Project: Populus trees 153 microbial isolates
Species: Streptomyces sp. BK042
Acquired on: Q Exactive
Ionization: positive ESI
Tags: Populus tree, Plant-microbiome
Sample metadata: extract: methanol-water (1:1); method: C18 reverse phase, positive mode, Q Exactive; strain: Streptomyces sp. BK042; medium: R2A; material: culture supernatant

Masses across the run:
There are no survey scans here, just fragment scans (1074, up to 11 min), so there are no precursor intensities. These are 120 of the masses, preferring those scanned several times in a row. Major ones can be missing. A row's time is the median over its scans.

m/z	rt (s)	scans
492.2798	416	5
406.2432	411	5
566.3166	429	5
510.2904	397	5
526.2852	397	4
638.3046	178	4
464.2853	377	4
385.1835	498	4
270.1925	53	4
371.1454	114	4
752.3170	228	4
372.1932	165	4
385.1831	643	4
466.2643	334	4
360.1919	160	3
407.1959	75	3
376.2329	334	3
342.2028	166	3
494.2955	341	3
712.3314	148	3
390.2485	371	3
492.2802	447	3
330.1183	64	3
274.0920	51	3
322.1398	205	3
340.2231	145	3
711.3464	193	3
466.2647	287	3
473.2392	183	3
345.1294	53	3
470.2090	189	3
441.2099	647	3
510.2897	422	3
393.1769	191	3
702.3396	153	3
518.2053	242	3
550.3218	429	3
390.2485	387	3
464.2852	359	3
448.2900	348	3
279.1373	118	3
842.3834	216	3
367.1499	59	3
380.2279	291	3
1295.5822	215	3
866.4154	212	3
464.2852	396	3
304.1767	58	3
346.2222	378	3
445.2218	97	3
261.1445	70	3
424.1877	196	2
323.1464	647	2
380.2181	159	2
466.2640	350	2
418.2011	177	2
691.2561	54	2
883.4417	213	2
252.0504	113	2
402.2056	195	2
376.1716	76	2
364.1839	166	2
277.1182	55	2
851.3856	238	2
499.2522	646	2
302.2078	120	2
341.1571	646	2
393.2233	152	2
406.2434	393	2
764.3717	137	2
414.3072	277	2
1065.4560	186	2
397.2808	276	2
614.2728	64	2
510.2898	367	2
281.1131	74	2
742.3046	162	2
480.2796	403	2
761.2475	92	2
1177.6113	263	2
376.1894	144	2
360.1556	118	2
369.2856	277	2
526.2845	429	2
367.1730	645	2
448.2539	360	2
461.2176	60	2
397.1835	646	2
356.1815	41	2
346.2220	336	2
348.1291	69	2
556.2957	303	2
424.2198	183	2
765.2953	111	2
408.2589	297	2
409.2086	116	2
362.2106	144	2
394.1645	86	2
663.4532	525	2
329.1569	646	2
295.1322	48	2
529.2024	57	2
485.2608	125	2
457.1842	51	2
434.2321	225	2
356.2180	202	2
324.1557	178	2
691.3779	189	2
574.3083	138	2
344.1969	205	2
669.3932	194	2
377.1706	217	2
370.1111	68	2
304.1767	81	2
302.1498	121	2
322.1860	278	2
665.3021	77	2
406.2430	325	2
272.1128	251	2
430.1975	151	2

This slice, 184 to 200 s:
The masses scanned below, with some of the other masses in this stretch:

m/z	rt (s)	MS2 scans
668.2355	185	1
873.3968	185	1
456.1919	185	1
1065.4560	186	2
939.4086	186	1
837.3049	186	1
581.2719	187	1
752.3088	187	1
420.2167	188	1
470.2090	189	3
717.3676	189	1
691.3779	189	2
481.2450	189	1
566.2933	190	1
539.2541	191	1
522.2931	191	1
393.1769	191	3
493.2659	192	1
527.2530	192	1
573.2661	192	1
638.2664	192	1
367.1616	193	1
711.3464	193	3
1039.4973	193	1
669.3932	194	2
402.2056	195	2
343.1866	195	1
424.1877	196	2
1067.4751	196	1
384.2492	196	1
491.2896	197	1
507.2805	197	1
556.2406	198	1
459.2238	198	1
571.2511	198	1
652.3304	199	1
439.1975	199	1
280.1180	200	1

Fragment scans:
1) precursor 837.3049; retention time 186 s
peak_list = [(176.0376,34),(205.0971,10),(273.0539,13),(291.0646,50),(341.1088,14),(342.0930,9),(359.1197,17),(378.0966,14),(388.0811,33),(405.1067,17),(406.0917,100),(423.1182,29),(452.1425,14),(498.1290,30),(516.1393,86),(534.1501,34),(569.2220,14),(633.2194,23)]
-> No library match. No confident formula.

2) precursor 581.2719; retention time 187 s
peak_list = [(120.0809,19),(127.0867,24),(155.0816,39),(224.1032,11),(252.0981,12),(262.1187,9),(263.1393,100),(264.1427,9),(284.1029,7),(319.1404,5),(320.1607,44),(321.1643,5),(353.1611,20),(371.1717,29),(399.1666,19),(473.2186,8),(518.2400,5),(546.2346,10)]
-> C29H37N6O7+; most likely C29H36N6O7 as [M+H]+. No structure assigned. Confidence 0.99.
Assigned peaks:
  546.2346 C29H32N5O6+
  518.2400 C28H32N5O5+
  473.2186 C27H29N4O4+
  399.1666 C20H23N4O5+
  371.1717 C19H23N4O4+
  320.1607 C16H22N3O4+
  319.1404 C15H19N4O4+
  284.1029 C15H14N3O3+
  263.1393 C14H19N2O3+
  262.1187 C13H16N3O3+
  252.0981 C11H14N3O4+
  224.1032 C10H14N3O3+
  155.0816 C7H11N2O2+
  127.0867 C6H11N2O+
  120.0809 C8H10N+
Possible structures for C29H36N6O7 [M+H]+ (probability):
  10% NC(=O)CC(NC(=O)C(N)Cc1ccccc1)C(=O)NCC(=O)N1CCCC1C(=O)NC(Cc1ccccc1)C(=O)O (in silico)
  90% something else

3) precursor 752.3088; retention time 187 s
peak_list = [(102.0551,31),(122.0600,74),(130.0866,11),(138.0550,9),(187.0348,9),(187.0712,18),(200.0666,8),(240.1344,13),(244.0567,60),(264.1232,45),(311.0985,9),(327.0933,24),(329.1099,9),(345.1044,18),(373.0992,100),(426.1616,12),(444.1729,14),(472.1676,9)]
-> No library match. Tentative formulas, best first: C31H50N3O18+, score 0.17. Fragments with one fitting formula: 138.0550 C7H8NO2+, 130.0866 C6H12NO2+, 122.0600 C7H8NO+, 102.0551 C4H8NO2+.

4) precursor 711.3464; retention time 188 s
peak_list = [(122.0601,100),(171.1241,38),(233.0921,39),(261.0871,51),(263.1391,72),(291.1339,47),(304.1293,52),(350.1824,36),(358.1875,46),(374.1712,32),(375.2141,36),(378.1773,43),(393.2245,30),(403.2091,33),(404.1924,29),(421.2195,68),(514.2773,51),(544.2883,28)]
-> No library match. Tentative formulas, best first: C34H47N8O9+, score 0.10. Fragments with one fitting formula: 171.1241 C7H15N4O+, 122.0601 C7H8NO+.

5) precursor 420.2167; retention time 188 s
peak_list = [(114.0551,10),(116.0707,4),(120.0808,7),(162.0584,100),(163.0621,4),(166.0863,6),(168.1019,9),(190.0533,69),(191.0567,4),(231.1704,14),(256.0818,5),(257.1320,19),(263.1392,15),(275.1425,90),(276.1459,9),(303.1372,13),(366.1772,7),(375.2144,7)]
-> Best ion formula, uncertain: C18H34N3O6S+. This ion alone may not settle the call. Confidence 0.88.
Assigned peaks:
  303.1372 C13H23N2O4S+
  275.1425 C12H23N2O3S+
  257.1320 C12H21N2O2S+
  256.0818 C11H14NO6+
  231.1704 C11H23N2O3+
  190.0533 C7H12NO3S+
  168.1019 C9H14NO2+
  166.0863 C9H12NO2+
  162.0584 C6H12NO2S+
  120.0808 C8H10N+
  116.0707 C5H10NO2+
  114.0551 C5H8NO2+

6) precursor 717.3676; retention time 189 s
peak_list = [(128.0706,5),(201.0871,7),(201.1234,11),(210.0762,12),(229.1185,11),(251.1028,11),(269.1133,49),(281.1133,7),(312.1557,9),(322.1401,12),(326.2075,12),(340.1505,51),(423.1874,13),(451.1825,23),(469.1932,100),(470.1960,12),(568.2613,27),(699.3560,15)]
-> Best ion formula, uncertain: C31H53N6O13+. Confidence 0.72.
Assigned peaks:
  699.3560 C31H51N6O12+
  568.2613 C25H38N5O10+
  340.1505 C15H22N3O6+
  326.2075 C16H28N3O4+
  322.1401 C15H20N3O5+
  312.1557 C14H22N3O5+
  281.1133 C13H17N2O5+
  269.1133 C12H17N2O5+
  251.1028 C12H15N2O4+
  229.1185 C10H17N2O4+
  210.0762 C10H12NO4+
  201.1234 C9H17N2O3+
  201.0871 C8H13N2O4+
  128.0706 C6H10NO2+

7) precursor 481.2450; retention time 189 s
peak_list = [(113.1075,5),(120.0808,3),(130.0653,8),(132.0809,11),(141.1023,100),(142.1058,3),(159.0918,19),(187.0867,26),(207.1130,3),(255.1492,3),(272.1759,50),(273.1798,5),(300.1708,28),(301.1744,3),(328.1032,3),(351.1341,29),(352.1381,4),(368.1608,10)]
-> [M+H]+ of C26H32N4O5; a weak lead is CCC(C)C(N)C(=O)NC(Cc1c[nH]c2ccccc12)C(=O)NC(Cc1ccc(O)cc1)C(=O)O or something close to it. Confidence 0.52.
Assigned peaks:
  368.1608 C20H22N3O4+
  351.1341 C20H19N2O4+
  300.1708 C17H22N3O2+
  272.1759 C16H22N3O+
  187.0867 C11H11N2O+
  159.0918 C10H11N2+
  141.1023 C7H13N2O+
  132.0809 C9H10N+
  130.0653 C9H8N+
  113.1075 C6H13N2+
Possible structures for C26H32N4O5 [M+H]+ (probability):
  33% CCC(C)C(N)C(=O)NC(Cc1c[nH]c2ccccc12)C(=O)NC(Cc1ccc(O)cc1)C(=O)O
  11% CC(C)CC(N)C(=O)NC(Cc1c[nH]c2ccccc12)C(=O)NC(Cc1ccc(O)cc1)C(=O)O
  56% something else

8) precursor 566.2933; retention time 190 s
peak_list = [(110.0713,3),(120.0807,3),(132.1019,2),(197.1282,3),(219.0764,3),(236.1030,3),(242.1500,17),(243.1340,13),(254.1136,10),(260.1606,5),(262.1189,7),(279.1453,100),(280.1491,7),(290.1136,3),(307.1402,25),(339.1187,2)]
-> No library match. No confident formula.

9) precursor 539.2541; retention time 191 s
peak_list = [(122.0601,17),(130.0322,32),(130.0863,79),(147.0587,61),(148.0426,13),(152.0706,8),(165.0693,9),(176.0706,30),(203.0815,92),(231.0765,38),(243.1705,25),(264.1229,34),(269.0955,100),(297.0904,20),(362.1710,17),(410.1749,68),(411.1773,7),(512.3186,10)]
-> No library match. Tentative formulas, best first: C25H39N4O7S+, score 0.24. Fragments with one fitting formula: 152.0706 C8H10NO2+, 130.0863 C6H12NO2+, 122.0601 C7H8NO+.

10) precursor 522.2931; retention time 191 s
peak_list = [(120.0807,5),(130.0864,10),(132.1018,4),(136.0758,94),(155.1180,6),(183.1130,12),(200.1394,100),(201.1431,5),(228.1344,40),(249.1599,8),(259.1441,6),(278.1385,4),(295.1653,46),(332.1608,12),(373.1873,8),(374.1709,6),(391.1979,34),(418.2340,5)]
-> C25H40N5O7+; most likely C25H39N5O7 as [M+H]+. No structure assigned. Confidence 0.99. Class: Polypeptides.
Assigned peaks:
  418.2340 C22H32N3O5+
  391.1979 C19H27N4O5+
  374.1709 C19H24N3O5+
  373.1873 C19H25N4O4+
  332.1608 C17H22N3O4+
  295.1653 C15H23N2O4+
  278.1385 C15H20NO4+
  259.1441 C15H19N2O2+
  249.1599 C14H21N2O2+
  228.1344 C10H18N3O3+
  200.1394 C9H18N3O2+
  183.1130 C9H15N2O2+
  155.1180 C8H15N2O+
  136.0758 C8H10NO+
  132.1018 C6H14NO2+
  130.0864 C6H12NO2+
  120.0807 C8H10N+
Possible structures for C25H39N5O7 [M+H]+ (probability):
  5% CCC(C)C(NC(=O)C(Cc1ccc(O)cc1)NC(=O)C(NC(=O)C(N)CC(N)=O)C(C)CC)C(=O)O (in silico)
  3% CCC(C)C(NC(=O)C(N)CC(N)=O)C(=O)NC(Cc1ccc(O)cc1)C(=O)NC(CC(C)C)C(=O)O (in silico)
  3% CCC(C)C(NC(=O)C(Cc1ccc(O)cc1)NC(=O)C(CC(C)C)NC(=O)C(N)CC(N)=O)C(=O)O (in silico)
  89% something else

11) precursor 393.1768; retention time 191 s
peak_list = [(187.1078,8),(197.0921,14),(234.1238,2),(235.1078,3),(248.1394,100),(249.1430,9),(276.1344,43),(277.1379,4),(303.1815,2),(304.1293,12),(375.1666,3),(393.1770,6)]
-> Best ion formula, uncertain: C18H25N4O6+. Confidence 0.77.
Assigned peaks:
  393.1770 C18H25N4O6+ precursor
  304.1293 C15H18N3O4+
  276.1344 C14H18N3O3+
  248.1394 C13H18N3O2+
  197.0921 C9H13N2O3+
  187.1078 C8H15N2O3+

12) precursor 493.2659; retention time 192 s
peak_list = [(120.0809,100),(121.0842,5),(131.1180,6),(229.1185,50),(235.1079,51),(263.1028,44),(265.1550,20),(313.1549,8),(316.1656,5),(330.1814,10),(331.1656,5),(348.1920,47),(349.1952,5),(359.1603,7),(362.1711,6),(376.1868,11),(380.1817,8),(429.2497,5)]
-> C24H37N4O7+; most likely C24H36N4O7 as [M+H]+. No structure assigned. Confidence 1.00.
Assigned peaks:
  429.2497 C23H33N4O4+
  380.1817 C18H26N3O6+
  376.1868 C19H26N3O5+
  362.1711 C18H24N3O5+
  359.1603 C19H23N2O5+
  348.1920 C18H26N3O4+
  331.1656 C18H23N2O4+
  330.1814 C18H24N3O3+
  316.1656 C17H22N3O3+
  313.1549 C18H21N2O3+
  265.1550 C14H21N2O3+
  263.1028 C13H15N2O4+
  235.1079 C12H15N2O3+
  229.1185 C10H17N2O4+
  131.1180 C6H15N2O+
  120.0809 C8H10N+

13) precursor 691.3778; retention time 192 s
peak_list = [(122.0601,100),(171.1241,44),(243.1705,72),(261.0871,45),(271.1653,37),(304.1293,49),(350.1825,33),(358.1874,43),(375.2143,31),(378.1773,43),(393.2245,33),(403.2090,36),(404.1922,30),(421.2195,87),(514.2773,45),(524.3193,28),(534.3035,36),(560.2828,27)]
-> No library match. No confident formula. Fragments with one fitting formula: 171.1241 C7H15N4O+, 122.0601 C7H8NO+.

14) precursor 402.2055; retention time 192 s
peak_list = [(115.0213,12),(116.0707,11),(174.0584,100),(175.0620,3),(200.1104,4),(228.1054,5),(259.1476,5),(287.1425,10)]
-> C18H32N3O5S+; most likely C18H31N3O5S as [M+H]+. No structure assigned. Confidence 0.97.
Assigned peaks:
  287.1425 C13H23N2O3S+
  259.1476 C12H23N2O2S+
  228.1054 C11H18NO2S+
  174.0584 C7H12NO2S+
  116.0707 C5H10NO2+
  115.0213 C5H7OS+

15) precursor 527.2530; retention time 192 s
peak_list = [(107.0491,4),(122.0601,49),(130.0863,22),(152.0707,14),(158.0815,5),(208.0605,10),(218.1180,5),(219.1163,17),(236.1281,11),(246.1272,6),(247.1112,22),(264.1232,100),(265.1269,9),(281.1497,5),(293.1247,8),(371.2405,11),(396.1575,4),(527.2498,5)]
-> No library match. Tentative formulas, best first: C24H39N4O7S+, score 0.11. Fragments with one fitting formula: 158.0815 C7H12NO3+, 152.0707 C8H10NO2+, 130.0863 C6H12NO2+, 122.0601 C7H8NO+.

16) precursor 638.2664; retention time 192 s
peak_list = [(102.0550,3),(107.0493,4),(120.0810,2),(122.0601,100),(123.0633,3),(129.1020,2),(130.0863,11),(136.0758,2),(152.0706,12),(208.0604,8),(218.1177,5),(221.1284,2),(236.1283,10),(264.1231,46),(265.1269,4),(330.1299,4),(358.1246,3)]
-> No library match. No confident formula. Fragments with one fitting formula: 152.0706 C8H10NO2+, 130.0863 C6H12NO2+, 122.0601 C7H8NO+.

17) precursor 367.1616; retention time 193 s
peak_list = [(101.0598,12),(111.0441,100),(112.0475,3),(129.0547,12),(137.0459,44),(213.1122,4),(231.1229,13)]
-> C16H23N4O6+; most likely C16H22N4O6 as [M+H]+. No structure assigned. Confidence 0.95.
Assigned peaks:
  231.1229 C11H19O5+
  137.0459 C5H5N4O+
  129.0547 C6H9O3+
  111.0441 C6H7O2+
  101.0598 C5H9O2+

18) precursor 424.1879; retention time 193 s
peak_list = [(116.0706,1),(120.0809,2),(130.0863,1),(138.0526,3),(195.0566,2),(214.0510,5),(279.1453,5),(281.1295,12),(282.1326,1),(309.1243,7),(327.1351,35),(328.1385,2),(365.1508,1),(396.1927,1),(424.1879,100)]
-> Elutes with scan 14, and together they fit one molecule, C18H31N3O5S, as [M+H]+ there and [M+Na]+ here. The ion is then C18H31N3NaO5S+.
Assigned peaks:
  424.1879 C18H31N3NaO5S+ precursor
  327.1351 C13H24N2NaO4S+
  309.1243 C13H22N2NaO3S+
  281.1295 C12H22N2NaO2S+
  195.0566 C7H12N2NaOS+
  138.0526 C5H9NNaO2+
  120.0809 C8H10N+

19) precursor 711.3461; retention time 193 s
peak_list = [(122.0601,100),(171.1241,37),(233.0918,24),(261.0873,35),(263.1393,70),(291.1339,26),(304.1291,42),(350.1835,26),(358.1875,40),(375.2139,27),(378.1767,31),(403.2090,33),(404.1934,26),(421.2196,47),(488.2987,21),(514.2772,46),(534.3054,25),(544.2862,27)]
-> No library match. Tentative formulas, best first: C34H47N8O9+, score 0.09. Fragments with one fitting formula: 171.1241 C7H15N4O+, 122.0601 C7H8NO+.

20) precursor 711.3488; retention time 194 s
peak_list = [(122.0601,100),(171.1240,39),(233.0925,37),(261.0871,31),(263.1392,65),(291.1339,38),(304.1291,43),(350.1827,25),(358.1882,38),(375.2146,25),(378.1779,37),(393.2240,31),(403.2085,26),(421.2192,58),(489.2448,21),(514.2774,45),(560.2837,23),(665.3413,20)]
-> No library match. No confident formula. Fragments with one fitting formula: 171.1240 C7H15N4O+, 122.0601 C7H8NO+.

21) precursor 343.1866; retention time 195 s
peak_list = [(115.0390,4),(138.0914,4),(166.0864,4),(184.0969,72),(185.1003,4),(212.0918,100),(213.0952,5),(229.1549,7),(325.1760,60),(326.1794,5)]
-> C16H27N2O6+; most likely C16H26N2O6 as [M+H]+. No structure assigned. Confidence 0.99.
Assigned peaks:
  325.1760 C16H25N2O5+
  229.1549 C11H21N2O3+
  212.0918 C10H14NO4+
  184.0969 C9H14NO3+
Possible structures for C16H26N2O6 [M+H]+ (probability):
  7% CCC(C)C(NC(=O)C1CCCN1C(=O)CCCC(=O)O)C(=O)O (in silico)
  5% CC(C)CC(NC(=O)C1CCCN1C(=O)CCCC(=O)O)C(=O)O (in silico)
  88% something else

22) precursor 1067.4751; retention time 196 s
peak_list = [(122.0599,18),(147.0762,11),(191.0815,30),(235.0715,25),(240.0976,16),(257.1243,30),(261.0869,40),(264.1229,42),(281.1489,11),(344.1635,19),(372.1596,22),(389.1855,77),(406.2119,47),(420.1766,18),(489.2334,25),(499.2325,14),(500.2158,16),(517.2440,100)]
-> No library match. No confident formula. Fragments with one fitting formula: 147.0762 C5H11N2O3+, 122.0599 C7H8NO+.

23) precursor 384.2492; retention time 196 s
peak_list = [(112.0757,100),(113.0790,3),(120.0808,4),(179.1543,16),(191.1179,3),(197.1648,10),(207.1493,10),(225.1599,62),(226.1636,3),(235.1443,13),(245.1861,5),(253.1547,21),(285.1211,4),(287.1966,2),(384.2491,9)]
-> C19H34N3O5+; most likely C19H33N3O5 as [M+H]+. No structure assigned. Confidence 0.99.
Assigned peaks:
  384.2491 C19H34N3O5+ precursor
  253.1547 C13H21N2O3+
  245.1861 C12H25N2O3+
  235.1443 C13H19N2O2+
  225.1599 C12H21N2O2+
  207.1493 C12H19N2O+
  197.1648 C11H21N2O+
  179.1543 C11H19N2+
  112.0757 C6H10NO+

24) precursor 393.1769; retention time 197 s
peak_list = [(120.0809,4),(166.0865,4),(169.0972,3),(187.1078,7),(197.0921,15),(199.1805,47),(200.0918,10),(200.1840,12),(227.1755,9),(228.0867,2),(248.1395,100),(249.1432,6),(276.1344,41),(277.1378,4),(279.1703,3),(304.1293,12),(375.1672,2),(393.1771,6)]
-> Best ion formula, uncertain: C18H25N4O6+. Confidence 0.77.
Assigned peaks:
  393.1771 C18H25N4O6+ precursor
  304.1293 C15H18N3O4+
  276.1344 C14H18N3O3+
  248.1395 C13H18N3O2+
  200.0918 C9H14NO4+
  197.0921 C9H13N2O3+
  187.1078 C8H15N2O3+
  166.0865 C9H12NO2+

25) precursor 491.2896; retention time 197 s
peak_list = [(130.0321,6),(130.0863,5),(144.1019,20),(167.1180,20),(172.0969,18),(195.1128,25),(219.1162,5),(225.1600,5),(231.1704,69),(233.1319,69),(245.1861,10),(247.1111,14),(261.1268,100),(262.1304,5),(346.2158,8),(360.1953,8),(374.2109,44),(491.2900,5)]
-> C22H43N4O6S+; most likely C22H42N4O6S as [M+H]+. No structure assigned. Confidence 0.82.
Assigned peaks:
  491.2900 C22H43N4O6S+ precursor
  374.2109 C17H32N3O4S+
  360.1953 C16H30N3O4S+
  346.2158 C16H32N3O3S+
  245.1861 C12H25N2O3+
  231.1704 C11H23N2O3+
  225.1600 C12H21N2O2+
  195.1128 C10H15N2O2+
  172.0969 C8H14NO3+
  167.1180 C9H15N2O+
  144.1019 C7H14NO2+
  130.0863 C6H12NO2+
  130.0321 C5H8NOS+

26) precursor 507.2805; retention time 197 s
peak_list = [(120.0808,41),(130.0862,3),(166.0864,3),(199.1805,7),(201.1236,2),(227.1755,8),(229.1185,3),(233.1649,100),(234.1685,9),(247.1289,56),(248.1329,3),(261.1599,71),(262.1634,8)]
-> Ion formula C25H39N4O7+; adduct and structure open. Confidence 1.00.
Assigned peaks:
  261.1599 C15H21N2O2+
  247.1289 C10H19N2O5+
  233.1649 C14H21N2O+
  227.1755 C12H23N2O2+
  199.1805 C11H23N2O+
  120.0808 C8H10N+

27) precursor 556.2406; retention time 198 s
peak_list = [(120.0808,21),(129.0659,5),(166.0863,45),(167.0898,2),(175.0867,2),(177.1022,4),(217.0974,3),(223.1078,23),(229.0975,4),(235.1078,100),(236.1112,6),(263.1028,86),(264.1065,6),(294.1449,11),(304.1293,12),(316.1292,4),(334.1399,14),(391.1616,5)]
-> C27H34N5O8+; most likely C27H33N5O8 as [M+H]+. No structure assigned. Confidence 1.00.
Assigned peaks:
  391.1616 C18H23N4O6+
  334.1399 C16H20N3O5+
  316.1292 C16H18N3O4+
  304.1293 C15H18N3O4+
  294.1449 C14H20N3O4+
  263.1028 C13H15N2O4+
  235.1078 C12H15N2O3+
  223.1078 C11H15N2O3+
  177.1022 C10H13N2O+
  166.0863 C9H12NO2+
  129.0659 C5H9N2O2+
  120.0808 C8H10N+

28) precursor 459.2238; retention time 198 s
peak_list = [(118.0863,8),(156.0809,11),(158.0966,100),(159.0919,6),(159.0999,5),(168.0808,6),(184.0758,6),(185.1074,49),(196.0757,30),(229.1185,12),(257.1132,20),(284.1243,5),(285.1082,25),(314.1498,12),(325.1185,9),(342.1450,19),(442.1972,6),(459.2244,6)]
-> C23H31N4O6+; most likely C23H30N4O6 as [M+H]+. No structure assigned. Confidence 1.00.
Assigned peaks:
  459.2244 C23H31N4O6+ precursor
  442.1972 C23H28N3O6+
  342.1450 C18H20N3O4+
  325.1185 C18H17N2O4+
  314.1498 C17H20N3O3+
  285.1082 C12H17N2O6+
  284.1243 C12H18N3O5+
  257.1132 C11H17N2O5+
  229.1185 C10H17N2O4+
  196.0757 C13H10NO+
  185.1074 C12H13N2+
  184.0758 C12H10NO+
  168.0808 C12H10N+
  159.0919 C10H11N2+
  158.0966 C11H12N+
  156.0809 C11H10N+
  118.0863 C5H12NO2+

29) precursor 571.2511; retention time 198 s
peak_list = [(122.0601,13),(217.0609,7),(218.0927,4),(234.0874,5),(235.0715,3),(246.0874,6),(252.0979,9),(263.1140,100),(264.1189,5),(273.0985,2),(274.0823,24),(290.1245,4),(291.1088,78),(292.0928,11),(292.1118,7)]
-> Best ion formula, uncertain: C27H35N6O8+. Confidence 0.56.
Assigned peaks:
  292.0928 C13H14N3O5+
  274.0823 C13H12N3O4+
  263.1140 C12H15N4O3+
  252.0979 C11H14N3O4+
  246.0874 C12H12N3O3+
  234.0874 C11H12N3O3+
  217.0609 C11H9N2O3+
  122.0601 C7H8NO+

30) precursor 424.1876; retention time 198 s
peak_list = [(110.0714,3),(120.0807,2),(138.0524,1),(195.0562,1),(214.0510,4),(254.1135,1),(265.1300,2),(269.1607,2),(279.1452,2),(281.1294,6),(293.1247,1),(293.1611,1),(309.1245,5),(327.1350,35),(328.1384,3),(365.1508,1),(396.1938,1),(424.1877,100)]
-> Elutes with scan 14, and together they fit one molecule, C18H31N3O5S, as [M+H]+ there and [M+Na]+ here. The ion is then C18H31N3NaO5S+.
Assigned peaks:
  424.1877 C18H31N3NaO5S+ precursor
  327.1350 C13H24N2NaO4S+
  309.1245 C13H22N2NaO3S+
  281.1294 C12H22N2NaO2S+
  138.0524 C5H9NNaO2+
  120.0807 C8H10N+
  110.0714 C5H8N3+

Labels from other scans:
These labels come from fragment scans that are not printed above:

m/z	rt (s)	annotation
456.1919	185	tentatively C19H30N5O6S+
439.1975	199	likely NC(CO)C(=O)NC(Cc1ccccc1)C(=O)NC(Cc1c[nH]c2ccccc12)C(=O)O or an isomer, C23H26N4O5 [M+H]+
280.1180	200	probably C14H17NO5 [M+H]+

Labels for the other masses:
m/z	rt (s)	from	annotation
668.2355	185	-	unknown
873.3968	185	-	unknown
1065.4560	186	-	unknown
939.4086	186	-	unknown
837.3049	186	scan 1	unknown
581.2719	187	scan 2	probably C29H36N6O7 [M+H]+
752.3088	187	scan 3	unknown
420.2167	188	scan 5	tentatively C18H34N3O6S+
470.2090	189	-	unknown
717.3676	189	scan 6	tentatively C31H53N6O13+
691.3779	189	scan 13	unknown
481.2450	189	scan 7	tentatively CCC(C)C(N)C(=O)NC(Cc1c[nH]c2ccccc12)C(=O)NC(Cc1ccc(O)cc1)C(=O)O or an isomer, C26H32N4O5 [M+H]+
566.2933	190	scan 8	unknown
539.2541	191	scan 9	unknown
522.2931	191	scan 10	probably C25H39N5O7 [M+H]+
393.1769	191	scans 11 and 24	tentatively C18H25N4O6+
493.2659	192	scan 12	probably C24H36N4O7 [M+H]+
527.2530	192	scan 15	unknown
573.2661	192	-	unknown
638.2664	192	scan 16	unknown
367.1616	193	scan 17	probably C16H22N4O6 [M+H]+
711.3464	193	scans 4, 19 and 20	unknown
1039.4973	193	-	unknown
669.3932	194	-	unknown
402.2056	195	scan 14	probably C18H31N3O5S [M+H]+
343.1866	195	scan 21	probably C16H26N2O6 [M+H]+
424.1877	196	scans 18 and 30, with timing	probably [M+Na]+ of the molecule that gives 402.2056 (C18H31N3O5S)
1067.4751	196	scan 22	unknown
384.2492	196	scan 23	probably C19H33N3O5 [M+H]+
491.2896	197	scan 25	probably C22H42N4O6S [M+H]+
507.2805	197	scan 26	C25H39N4O7+
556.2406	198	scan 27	probably C27H33N5O8 [M+H]+
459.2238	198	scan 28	probably C23H30N4O6 [M+H]+
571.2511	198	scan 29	tentatively C27H35N6O8+
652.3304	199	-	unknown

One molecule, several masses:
- At 195 s, 2 masses probably come from one molecule, C18H31N3O5S: 402.2056 [M+H]+ and 424.1877 [M+Na]+.